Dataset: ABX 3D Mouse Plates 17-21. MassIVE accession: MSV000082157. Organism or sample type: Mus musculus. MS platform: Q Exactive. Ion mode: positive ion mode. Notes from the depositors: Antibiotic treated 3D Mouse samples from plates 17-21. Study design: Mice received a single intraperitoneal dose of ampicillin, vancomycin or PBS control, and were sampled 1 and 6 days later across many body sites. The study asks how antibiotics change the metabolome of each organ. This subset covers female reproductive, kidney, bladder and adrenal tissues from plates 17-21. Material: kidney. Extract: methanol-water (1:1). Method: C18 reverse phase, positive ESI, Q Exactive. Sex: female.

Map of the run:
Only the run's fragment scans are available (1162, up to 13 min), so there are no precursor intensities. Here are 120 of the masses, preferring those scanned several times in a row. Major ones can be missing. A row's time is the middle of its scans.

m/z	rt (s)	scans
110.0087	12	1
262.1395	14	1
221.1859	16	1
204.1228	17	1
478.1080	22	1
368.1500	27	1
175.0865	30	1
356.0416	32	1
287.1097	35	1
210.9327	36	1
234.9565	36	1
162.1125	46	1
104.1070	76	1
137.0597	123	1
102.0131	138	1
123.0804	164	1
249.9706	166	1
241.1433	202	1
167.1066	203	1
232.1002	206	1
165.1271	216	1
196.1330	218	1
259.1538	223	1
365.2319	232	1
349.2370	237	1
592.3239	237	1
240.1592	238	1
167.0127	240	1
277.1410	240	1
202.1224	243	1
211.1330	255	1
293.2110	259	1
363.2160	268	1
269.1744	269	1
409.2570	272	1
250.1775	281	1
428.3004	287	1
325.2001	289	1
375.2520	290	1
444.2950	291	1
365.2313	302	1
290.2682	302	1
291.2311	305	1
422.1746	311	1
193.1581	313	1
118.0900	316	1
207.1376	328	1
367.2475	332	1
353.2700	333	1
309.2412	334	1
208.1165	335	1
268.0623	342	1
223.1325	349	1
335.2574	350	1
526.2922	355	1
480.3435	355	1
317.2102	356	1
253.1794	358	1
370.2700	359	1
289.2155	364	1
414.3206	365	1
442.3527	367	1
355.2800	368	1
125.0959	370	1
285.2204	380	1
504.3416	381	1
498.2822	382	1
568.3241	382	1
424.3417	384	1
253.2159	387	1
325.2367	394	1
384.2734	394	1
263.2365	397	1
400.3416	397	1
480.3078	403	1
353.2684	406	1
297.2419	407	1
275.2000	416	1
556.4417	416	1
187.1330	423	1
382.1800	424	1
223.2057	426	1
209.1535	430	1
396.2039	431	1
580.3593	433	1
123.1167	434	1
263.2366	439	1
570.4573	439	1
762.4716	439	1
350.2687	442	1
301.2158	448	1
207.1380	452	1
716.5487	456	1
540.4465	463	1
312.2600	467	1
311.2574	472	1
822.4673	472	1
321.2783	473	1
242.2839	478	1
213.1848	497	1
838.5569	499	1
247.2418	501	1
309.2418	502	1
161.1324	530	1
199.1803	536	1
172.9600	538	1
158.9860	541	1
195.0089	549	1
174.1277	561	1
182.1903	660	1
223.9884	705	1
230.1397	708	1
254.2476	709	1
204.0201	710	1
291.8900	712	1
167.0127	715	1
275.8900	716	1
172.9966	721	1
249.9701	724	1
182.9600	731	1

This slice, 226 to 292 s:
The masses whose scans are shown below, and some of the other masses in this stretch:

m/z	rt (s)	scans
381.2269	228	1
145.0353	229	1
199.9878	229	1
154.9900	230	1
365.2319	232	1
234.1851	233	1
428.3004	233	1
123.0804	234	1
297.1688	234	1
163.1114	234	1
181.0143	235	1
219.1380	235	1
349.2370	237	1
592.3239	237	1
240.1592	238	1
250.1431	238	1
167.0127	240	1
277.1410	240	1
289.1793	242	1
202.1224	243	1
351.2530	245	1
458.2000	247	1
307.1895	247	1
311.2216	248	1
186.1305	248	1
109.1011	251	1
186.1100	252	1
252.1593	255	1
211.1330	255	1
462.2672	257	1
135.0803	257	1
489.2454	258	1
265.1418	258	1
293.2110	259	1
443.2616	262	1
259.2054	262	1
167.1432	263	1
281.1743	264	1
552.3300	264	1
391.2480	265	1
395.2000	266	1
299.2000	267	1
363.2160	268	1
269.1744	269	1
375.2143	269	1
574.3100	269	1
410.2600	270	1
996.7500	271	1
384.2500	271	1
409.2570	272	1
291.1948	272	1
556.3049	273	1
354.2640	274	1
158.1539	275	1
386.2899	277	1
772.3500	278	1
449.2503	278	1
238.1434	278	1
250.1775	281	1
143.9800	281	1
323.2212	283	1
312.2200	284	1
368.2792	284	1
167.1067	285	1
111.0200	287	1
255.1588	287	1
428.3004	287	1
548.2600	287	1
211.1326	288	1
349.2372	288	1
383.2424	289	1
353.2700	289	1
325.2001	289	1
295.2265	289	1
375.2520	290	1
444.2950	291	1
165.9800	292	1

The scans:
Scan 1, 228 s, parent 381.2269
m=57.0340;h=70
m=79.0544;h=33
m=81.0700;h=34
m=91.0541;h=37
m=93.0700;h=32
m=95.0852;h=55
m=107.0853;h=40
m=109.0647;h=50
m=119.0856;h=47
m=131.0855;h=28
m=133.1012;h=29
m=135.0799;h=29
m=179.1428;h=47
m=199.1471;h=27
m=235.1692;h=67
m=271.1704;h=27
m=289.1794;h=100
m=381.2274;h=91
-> Ion formula probably C21H33O6+.
Fragment ions:
- 57.0340 C3H5O+
- 79.0544 C6H7+
- 81.0700 C6H9+
- 91.0541 C7H7+
- 93.0700 C7H9+
- 95.0852 C7H11+
- 107.0853 C8H11+
- 109.0647 C7H9O+
- 119.0856 C9H11+
- 131.0855 C10H11+
- 133.1012 C10H13+
- 135.0799 C9H11O+
- 179.1428 C12H19O+
- 199.1471 C15H19+
- 235.1692 C15H23O2+
- 289.1794 C18H25O3+
- 381.2274 precursor

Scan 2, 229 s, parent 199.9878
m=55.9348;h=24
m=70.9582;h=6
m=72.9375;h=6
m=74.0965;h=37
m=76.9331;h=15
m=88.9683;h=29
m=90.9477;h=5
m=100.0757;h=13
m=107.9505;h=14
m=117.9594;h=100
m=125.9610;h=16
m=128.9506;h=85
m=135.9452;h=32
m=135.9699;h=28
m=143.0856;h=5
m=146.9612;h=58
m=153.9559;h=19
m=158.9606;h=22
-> Likely inorganic or metal-containing ion.

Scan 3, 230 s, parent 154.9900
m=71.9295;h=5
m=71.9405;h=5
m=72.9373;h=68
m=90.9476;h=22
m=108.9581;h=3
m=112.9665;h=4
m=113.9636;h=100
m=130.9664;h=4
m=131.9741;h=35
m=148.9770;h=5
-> Likely inorganic or metal-containing ion.

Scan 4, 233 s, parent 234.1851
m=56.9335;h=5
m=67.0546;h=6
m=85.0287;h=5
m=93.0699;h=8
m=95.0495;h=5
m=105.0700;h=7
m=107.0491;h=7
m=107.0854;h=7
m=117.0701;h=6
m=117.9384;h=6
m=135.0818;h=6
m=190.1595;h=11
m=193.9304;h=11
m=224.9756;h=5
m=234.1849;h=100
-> Ion C15H24NO+, likely [M+H]+ of C15H23NO; structure open.
Chance of each structure for C15H23NO [M+H]+:
- Meptazinol, CCC1(c2cccc(O)c2)CCCCN(C)C1: 0.23
- CCC1NC(C)CC1c1ccc(C2CC2C)o1: 0.03
- 3,7-dimethyl-8-(4-methylfuran-2-yl)octa-2,6-dien-1-amine, CC(=CCN)CCC=C(C)Cc1cc(C)co1: 0.03
- something else: 0.71
Fragment ions:
- 67.0546 C5H7+
- 93.0699 C7H9+
- 95.0495 C6H7O+
- 105.0700 C8H9+
- 107.0491 C7H7O+
- 107.0854 C8H11+
- 117.0701 C9H9+
- 190.1595 C13H20N+
- 234.1849 precursor

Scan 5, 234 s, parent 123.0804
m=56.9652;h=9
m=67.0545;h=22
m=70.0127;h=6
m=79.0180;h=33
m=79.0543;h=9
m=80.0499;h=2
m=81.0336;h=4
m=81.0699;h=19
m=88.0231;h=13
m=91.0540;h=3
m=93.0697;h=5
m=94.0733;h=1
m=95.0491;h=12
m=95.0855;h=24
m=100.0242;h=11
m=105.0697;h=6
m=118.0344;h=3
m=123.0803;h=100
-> Ion C8H11O+, likely [M+H]+ of C8H10O; structure open.
Fragment ions:
- 67.0545 C5H7+
- 79.0180 C5H3O+
- 79.0543 C6H7+
- 81.0336 C5H5O+
- 81.0699 C6H9+
- 91.0540 C7H7+
- 93.0697 C7H9+
- 95.0491 C6H7O+
- 95.0855 C7H11+
- 105.0697 C8H9+
- 123.0803 precursor

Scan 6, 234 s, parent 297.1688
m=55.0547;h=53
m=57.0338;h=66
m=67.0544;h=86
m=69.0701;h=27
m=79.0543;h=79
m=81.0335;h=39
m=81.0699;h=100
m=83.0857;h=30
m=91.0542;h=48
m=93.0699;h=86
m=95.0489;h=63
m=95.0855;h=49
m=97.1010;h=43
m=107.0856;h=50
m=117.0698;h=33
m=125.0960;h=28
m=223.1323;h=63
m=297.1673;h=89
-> Candidate ion formulas, none certain: C16H25O5+ 0.84. Assuming C16H25O5+: fragment formulas: 223.1323 C13H19O3+, 125.0960 C8H13O+, 117.0698 C9H9+, 107.0856 C8H11+, 97.1010 C7H13+, 95.0855 C7H11+, 95.0489 C6H7O+, 93.0699 C7H9+, 91.0542 C7H7+, 83.0857 C6H11+, 81.0699 C6H9+, 81.0335 C5H5O+, 79.0543 C6H7+, 69.0701 C5H9+, 67.0544 C5H7+, 57.0338 C3H5O+, 55.0547 C4H7+. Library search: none.

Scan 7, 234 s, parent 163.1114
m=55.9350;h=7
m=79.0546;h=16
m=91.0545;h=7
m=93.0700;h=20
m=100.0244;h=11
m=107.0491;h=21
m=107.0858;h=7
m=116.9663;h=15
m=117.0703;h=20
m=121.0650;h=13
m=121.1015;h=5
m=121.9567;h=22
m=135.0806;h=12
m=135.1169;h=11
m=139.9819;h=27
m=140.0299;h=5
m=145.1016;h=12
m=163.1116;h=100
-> Ion formula C11H15O+; adduct and structure open.
Fragment ions:
- 79.0546 C6H7+
- 91.0545 C7H7+
- 93.0700 C7H9+
- 107.0491 C7H7O+
- 107.0858 C8H11+
- 117.0703 C9H9+
- 121.0650 C8H9O+
- 121.1015 C9H13+
- 135.0806 C9H11O+
- 135.1169 C10H15+
- 145.1016 C11H13+
- 163.1116 precursor

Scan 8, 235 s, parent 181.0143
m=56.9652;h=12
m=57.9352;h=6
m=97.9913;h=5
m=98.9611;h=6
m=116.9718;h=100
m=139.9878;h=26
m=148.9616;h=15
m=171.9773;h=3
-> Likely inorganic or metal-containing ion.

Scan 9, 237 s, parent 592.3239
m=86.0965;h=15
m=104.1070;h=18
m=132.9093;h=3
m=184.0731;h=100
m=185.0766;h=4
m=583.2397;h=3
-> Small ions: 104.1070 C5H14NO+, 86.0965 C5H12N+. Formula: undetermined. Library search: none.

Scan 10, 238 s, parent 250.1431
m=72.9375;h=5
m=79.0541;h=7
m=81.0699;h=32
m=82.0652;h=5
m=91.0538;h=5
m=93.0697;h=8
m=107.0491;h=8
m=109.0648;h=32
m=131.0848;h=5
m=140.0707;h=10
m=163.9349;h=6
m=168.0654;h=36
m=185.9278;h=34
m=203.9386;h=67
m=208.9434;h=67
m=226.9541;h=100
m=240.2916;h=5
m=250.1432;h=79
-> Ion formula probably C14H20NO3+. This ion alone may not settle the call. Much of the strong signal is not assigned to this ion.

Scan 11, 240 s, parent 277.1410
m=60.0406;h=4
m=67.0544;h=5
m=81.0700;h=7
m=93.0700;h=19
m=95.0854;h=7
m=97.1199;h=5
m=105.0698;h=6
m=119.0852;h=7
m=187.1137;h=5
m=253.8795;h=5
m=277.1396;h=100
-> Ion formula probably C14H22NaO4+. This ion alone may not settle the call.
Fragment ions:
- 67.0544 C5H7+
- 81.0700 C6H9+
- 93.0700 C7H9+
- 95.0854 C7H11+
- 105.0698 C8H9+
- 119.0852 C9H11+
- 277.1396 precursor

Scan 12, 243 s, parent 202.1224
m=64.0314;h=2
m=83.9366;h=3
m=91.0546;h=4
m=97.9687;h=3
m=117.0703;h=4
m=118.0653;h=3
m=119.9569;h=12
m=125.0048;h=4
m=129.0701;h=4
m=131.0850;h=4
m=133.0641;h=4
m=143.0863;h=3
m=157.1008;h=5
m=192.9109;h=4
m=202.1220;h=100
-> Ion formula C13H16NO+; adduct and structure open.
Fragment ions:
- 64.0314 C5H4+•
- 91.0546 C7H7+
- 117.0703 C9H9+
- 118.0653 C8H8N+
- 129.0701 C10H9+
- 131.0850 C10H11+
- 133.0641 C9H9O+
- 143.0863 C11H11+
- 157.1008 C12H13+
- 202.1220 precursor

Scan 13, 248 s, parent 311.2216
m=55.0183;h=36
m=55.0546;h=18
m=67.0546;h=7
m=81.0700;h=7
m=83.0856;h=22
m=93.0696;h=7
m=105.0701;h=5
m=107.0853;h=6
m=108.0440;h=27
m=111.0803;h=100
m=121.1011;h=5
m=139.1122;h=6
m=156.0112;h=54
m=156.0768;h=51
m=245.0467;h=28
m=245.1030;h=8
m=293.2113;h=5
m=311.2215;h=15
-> Ion formula probably C18H31O4+.
Fragment ions:
- 55.0183 C3H3O+
- 55.0546 C4H7+
- 67.0546 C5H7+
- 81.0700 C6H9+
- 83.0856 C6H11+
- 93.0696 C7H9+
- 105.0701 C8H9+
- 107.0853 C8H11+
- 111.0803 C7H11O+
- 121.1011 C9H13+
- 139.1122 C9H15O+
- 293.2113 C18H29O3+
- 311.2215 precursor

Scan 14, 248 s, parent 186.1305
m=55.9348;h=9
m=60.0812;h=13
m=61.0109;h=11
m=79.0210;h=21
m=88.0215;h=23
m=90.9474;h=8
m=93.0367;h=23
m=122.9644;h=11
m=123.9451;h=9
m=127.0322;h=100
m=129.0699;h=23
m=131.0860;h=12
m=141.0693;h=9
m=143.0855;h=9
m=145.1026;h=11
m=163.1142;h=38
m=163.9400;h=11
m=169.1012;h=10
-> Small ions: 60.0812 C3H10N+. Formula: undetermined. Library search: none.

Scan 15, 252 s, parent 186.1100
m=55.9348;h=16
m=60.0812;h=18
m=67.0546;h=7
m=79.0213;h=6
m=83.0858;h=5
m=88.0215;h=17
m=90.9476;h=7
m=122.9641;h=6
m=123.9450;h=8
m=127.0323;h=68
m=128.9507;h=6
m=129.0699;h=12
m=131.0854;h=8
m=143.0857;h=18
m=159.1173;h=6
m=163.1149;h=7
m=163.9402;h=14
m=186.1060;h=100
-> Small ions: 60.0812 C3H10N+. Formula: undetermined. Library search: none.

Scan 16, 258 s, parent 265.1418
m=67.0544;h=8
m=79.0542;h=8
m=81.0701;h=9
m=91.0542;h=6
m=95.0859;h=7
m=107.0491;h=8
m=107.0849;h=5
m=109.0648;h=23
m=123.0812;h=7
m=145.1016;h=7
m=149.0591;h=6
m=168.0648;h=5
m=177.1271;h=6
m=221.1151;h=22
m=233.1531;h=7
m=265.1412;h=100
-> Small ions: 145.1016 C11H13+, 109.0648 C7H9O+, 107.0849 C8H11+, 107.0491 C7H7O+, 95.0859 C7H11+, 91.0542 C7H7+, 81.0701 C6H9+, 79.0542 C6H7+, 67.0544 C5H7+. Formula: undetermined. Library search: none.

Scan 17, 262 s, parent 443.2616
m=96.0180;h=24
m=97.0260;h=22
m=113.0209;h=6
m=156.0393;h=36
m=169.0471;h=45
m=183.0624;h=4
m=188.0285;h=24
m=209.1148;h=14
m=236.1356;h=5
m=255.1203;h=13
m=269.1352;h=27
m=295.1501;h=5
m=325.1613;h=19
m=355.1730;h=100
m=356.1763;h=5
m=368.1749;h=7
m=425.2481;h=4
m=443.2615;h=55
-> Candidate ion formulas, none certain: C21H40NaO8+ 0.24. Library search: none.

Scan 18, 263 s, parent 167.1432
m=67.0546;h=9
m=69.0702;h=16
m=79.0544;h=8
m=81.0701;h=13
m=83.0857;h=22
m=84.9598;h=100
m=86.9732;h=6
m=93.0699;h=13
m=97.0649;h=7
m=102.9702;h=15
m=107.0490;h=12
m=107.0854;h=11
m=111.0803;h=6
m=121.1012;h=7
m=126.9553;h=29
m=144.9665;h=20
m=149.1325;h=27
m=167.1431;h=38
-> Ion formula C11H19O+; adduct and structure open. Much of the strong signal is not assigned to this ion.

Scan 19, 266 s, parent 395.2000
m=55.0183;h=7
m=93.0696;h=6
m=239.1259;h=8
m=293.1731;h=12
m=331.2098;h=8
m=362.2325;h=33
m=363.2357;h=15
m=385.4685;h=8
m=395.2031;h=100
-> Small ions: 93.0696 C7H9+, 55.0183 C3H3O+. Formula: undetermined. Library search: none.

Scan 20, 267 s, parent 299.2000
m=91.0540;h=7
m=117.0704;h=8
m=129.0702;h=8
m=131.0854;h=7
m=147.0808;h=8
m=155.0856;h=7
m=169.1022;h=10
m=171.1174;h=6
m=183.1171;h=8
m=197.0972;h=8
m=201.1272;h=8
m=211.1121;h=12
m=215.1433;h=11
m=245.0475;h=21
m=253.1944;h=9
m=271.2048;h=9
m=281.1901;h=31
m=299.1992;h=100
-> [M+H-H2O]+ of C20H28O3; best candidate, uncertain: 15-deoxy-PGJ2, CCCCCC=CC=C1C(=O)C=CC1CC=CCCCC(=O)O.
Chance of each structure for C20H28O3 [M+H-H2O]+:
- 15-deoxy-PGJ2, CCCCCC=CC=C1C(=O)C=CC1CC=CCCCC(=O)O: 0.68
- 8-deoxy-J2-IsoP, CCCCCC1C(=O)C=CC1=CC=CCC=CCCCC(=O)O: 0.18
- CCCCCC=CCC1C=CC(=O)C1=CC=CCCCC(=O)O: 0.08
- something else: 0.06
Fragment ions:
- 91.0540 C7H7+
- 117.0704 C9H9+
- 129.0702 C10H9+
- 131.0854 C10H11+
- 147.0808 C10H11O+
- 155.0856 C12H11+
- 171.1174 C13H15+
- 183.1171 C14H15+
- 201.1272 C14H17O+
- 211.1121 C15H15O+
- 215.1433 C15H19O+
- 253.1944 C19H25+
- 271.2048 C19H27O+
- 281.1901 C20H25O+
- 299.1992 precursor

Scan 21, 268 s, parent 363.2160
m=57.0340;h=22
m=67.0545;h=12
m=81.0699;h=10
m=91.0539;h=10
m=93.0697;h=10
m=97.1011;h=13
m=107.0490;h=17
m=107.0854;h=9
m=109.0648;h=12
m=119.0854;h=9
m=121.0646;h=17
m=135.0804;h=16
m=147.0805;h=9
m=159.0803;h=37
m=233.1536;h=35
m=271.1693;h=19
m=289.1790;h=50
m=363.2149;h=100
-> Ion formula probably C21H31O5+.
Fragment ions:
- 57.0340 C3H5O+
- 67.0545 C5H7+
- 81.0699 C6H9+
- 91.0539 C7H7+
- 93.0697 C7H9+
- 97.1011 C7H13+
- 107.0490 C7H7O+
- 107.0854 C8H11+
- 109.0648 C7H9O+
- 119.0854 C9H11+
- 121.0646 C8H9O+
- 135.0804 C9H11O+
- 147.0805 C10H11O+
- 159.0803 C11H11O+
- 233.1536 C15H21O2+
- 271.1693 C18H23O2+
- 289.1790 C18H25O3+
- 363.2149 precursor

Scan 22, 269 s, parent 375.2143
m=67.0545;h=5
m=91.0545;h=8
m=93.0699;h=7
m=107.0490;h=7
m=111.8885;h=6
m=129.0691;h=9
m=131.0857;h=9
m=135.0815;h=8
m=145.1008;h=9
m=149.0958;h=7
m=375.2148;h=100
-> Ion C20H32NaO5+, likely [M+Na]+ of C20H32O5; structure open.
Fragment ions:
- 67.0545 C5H7+
- 91.0545 C7H7+
- 93.0699 C7H9+
- 107.0490 C7H7O+
- 129.0691 C10H9+
- 131.0857 C10H11+
- 145.1008 C11H13+
- 149.0958 C10H13O+
- 375.2148 precursor

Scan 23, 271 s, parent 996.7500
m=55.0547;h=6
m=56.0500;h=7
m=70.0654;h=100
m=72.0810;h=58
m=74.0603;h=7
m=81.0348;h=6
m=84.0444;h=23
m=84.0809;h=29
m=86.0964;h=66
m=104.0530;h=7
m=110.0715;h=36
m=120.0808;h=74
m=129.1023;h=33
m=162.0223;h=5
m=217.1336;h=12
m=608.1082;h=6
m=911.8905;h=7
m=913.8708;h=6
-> Small ions: 129.1023 C6H13N2O+, 120.0808 C8H10N+, 110.0715 C5H8N3+, 86.0964 C5H12N+, 84.0809 C5H10N+, 84.0444 C4H6NO+, 74.0603 C3H8NO+, 72.0810 C4H10N+, 70.0654 C4H8N+, 56.0500 C3H6N+, 55.0547 C4H7+. Formula: undetermined. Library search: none.

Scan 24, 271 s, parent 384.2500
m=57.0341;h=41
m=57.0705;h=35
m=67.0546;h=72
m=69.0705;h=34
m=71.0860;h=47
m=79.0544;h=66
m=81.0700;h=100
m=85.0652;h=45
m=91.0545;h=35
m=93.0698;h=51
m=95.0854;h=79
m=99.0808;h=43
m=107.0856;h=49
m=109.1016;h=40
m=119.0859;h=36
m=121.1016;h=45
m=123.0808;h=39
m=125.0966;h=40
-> Small ions: 125.0966 C8H13O+, 123.0808 C8H11O+, 121.1016 C9H13+, 119.0859 C9H11+, 109.1016 C8H13+, 107.0856 C8H11+, 99.0808 C6H11O+, 95.0854 C7H11+, 93.0698 C7H9+, 91.0545 C7H7+, 85.0652 C5H9O+, 81.0700 C6H9+, 79.0544 C6H7+, 71.0860 C5H11+, 67.0546 C5H7+, 57.0705 C4H9+. Formula: undetermined. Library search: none.

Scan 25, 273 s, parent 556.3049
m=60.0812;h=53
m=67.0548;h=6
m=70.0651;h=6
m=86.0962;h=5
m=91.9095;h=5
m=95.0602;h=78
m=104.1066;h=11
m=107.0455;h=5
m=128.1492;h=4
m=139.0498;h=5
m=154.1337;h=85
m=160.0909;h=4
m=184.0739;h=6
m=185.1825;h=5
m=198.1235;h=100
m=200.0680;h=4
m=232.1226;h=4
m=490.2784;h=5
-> Small ions: 154.1337 C8H16N3+, 104.1066 C5H14NO+, 95.0602 C5H7N2+, 70.0651 C4H8N+, 67.0548 C5H7+, 60.0812 C3H10N+. Formula: undetermined. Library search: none.

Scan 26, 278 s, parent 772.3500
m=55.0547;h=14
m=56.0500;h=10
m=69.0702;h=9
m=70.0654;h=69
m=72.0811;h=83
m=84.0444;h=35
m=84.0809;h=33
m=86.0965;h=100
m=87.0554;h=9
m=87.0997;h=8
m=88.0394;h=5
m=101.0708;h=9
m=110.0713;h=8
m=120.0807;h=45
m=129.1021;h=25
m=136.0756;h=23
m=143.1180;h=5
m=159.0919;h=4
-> Small ions: 136.0756 C8H10NO+, 129.1021 C6H13N2O+, 120.0807 C8H10N+, 110.0713 C5H8N3+, 101.0708 C4H9N2O+, 87.0554 C3H7N2O+, 86.0965 C5H12N+, 84.0809 C5H10N+, 84.0444 C4H6NO+, 72.0811 C4H10N+, 70.0654 C4H8N+, 69.0702 C5H9+, 56.0500 C3H6N+, 55.0547 C4H7+. Formula: undetermined. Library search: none.

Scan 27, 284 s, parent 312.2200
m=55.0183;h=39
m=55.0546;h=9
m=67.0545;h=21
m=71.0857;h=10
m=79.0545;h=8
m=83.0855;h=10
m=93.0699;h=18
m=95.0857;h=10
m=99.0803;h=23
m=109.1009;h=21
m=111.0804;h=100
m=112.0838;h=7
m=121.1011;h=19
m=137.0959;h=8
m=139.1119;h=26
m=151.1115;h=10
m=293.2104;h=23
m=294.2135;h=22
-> Small ions: 121.1011 C9H13+, 111.0804 C7H11O+, 109.1009 C8H13+, 99.0803 C6H11O+, 95.0857 C7H11+, 93.0699 C7H9+, 83.0855 C6H11+, 79.0545 C6H7+, 71.0857 C5H11+, 67.0545 C5H7+, 55.0546 C4H7+, 55.0183 C3H3O+. Formula: undetermined. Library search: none.

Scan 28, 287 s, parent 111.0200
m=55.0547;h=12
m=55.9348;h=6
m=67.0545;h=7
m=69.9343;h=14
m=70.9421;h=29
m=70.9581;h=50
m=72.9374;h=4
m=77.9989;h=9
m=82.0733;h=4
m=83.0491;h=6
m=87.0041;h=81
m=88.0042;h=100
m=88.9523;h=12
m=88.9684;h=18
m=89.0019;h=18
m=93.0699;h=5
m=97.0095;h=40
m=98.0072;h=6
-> Formula: undetermined. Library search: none.

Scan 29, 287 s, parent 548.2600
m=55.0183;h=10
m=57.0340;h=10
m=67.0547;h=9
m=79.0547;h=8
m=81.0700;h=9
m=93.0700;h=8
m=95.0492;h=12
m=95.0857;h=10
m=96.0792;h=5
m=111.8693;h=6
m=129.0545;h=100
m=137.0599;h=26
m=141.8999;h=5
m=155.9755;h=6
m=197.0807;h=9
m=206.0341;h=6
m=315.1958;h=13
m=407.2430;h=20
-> Ion formula probably C25H43NO10P+.
Fragment ions:
- 55.0183 C3H3O+
- 57.0340 C3H5O+
- 67.0547 C5H7+
- 79.0547 C6H7+
- 81.0700 C6H9+
- 93.0700 C7H9+
- 95.0492 C6H7O+
- 95.0857 C7H11+
- 129.0545 C6H9O3+
- 137.0599 C8H9O2+
- 197.0807 C10H13O4+
- 315.1958 C20H27O3+
- 407.2430 C23H35O6+

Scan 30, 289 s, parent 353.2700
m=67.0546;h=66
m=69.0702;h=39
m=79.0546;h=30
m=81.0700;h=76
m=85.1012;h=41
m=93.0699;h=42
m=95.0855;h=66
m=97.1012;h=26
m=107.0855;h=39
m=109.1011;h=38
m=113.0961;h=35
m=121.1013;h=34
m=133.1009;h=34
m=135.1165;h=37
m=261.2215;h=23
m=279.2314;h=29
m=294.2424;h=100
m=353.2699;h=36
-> Ion formula C21H37O4+; adduct and structure open.
Fragment ions:
- 67.0546 C5H7+
- 69.0702 C5H9+
- 79.0546 C6H7+
- 81.0700 C6H9+
- 85.1012 C6H13+
- 93.0699 C7H9+
- 95.0855 C7H11+
- 97.1012 C7H13+
- 107.0855 C8H11+
- 109.1011 C8H13+
- 113.0961 C7H13O+
- 121.1013 C9H13+
- 133.1009 C10H13+
- 135.1165 C10H15+
- 261.2215 C18H29O+
- 279.2314 C18H31O2+
- 353.2699 precursor

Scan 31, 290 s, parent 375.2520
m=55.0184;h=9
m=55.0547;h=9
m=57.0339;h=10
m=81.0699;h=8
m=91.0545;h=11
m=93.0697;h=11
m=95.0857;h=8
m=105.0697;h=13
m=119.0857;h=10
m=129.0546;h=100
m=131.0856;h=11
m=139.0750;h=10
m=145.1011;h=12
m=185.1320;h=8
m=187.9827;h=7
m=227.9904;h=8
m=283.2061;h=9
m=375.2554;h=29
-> A weak lead: MG 20:5;O, C23H36O5, [M+H-H2O]+.
Fragment ions:
- 55.0184 C3H3O+
- 55.0547 C4H7+
- 57.0339 C3H5O+
- 81.0699 C6H9+
- 91.0545 C7H7+
- 93.0697 C7H9+
- 95.0857 C7H11+
- 105.0697 C8H9+
- 119.0857 C9H11+
- 129.0546 C6H9O3+
- 131.0856 C10H11+
- 139.0750 C8H11O2+
- 145.1011 C11H13+
- 185.1320 C14H17+
- 283.2061 C20H27O+
- 375.2554 precursor

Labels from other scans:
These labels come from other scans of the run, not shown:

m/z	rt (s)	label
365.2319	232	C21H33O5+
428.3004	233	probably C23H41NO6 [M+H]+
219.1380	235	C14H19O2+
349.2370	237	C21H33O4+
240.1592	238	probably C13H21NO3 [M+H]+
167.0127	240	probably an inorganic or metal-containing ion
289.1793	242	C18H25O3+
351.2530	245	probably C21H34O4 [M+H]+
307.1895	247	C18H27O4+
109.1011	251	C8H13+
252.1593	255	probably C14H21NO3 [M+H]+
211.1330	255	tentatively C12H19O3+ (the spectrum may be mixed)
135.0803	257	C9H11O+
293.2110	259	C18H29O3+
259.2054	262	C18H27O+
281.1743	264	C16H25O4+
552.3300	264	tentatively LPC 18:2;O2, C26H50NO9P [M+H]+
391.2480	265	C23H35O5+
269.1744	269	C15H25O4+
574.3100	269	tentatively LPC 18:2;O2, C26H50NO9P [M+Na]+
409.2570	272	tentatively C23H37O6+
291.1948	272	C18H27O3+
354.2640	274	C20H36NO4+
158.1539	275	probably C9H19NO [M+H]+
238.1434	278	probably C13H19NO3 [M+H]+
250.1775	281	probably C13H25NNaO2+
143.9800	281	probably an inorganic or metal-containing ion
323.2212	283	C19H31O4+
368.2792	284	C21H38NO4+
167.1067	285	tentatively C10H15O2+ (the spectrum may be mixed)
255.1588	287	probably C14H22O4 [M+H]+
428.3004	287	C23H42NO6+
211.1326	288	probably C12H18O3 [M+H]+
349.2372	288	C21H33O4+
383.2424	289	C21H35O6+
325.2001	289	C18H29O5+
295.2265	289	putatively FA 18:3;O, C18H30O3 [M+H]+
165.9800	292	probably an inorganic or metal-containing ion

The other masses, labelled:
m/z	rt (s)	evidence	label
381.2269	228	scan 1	tentatively C21H33O6+
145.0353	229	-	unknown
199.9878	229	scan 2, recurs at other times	probably an inorganic or metal-containing ion (perhaps background, or a peak's tail)
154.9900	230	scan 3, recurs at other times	probably an inorganic or metal-containing ion (perhaps background, or a peak's tail)
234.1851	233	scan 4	probably C15H23NO [M+H]+
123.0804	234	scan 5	probably C8H10O [M+H]+
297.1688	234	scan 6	unknown
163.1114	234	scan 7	C11H15O+
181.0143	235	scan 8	probably an inorganic or metal-containing ion
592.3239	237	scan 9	unknown
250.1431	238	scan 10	tentatively C14H20NO3+ (the spectrum may be mixed)
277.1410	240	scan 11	tentatively C14H22NaO4+
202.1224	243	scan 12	C13H16NO+
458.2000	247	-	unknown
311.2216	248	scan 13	tentatively C18H31O4+
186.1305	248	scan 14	unknown
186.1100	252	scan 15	unknown
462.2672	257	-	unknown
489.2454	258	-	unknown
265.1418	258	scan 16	unknown
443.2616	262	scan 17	unknown
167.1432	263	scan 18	probably C11H19O+ (the spectrum may be mixed)
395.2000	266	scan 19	unknown
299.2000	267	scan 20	tentatively 15-deoxy-PGJ2, C20H28O3 [M+H-H2O]+
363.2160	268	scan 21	tentatively C21H31O5+
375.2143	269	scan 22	probably C20H32O5 [M+Na]+
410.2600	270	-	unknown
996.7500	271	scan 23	unknown
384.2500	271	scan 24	unknown
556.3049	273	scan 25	unknown
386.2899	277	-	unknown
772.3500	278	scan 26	unknown
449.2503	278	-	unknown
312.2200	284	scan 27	unknown
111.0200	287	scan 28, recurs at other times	unknown (perhaps background, or a peak's tail)
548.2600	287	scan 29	tentatively C25H43NO10P+
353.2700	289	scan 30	C21H37O4+
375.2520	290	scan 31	tentatively MG 20:5;O, C23H36O5 [M+H-H2O]+
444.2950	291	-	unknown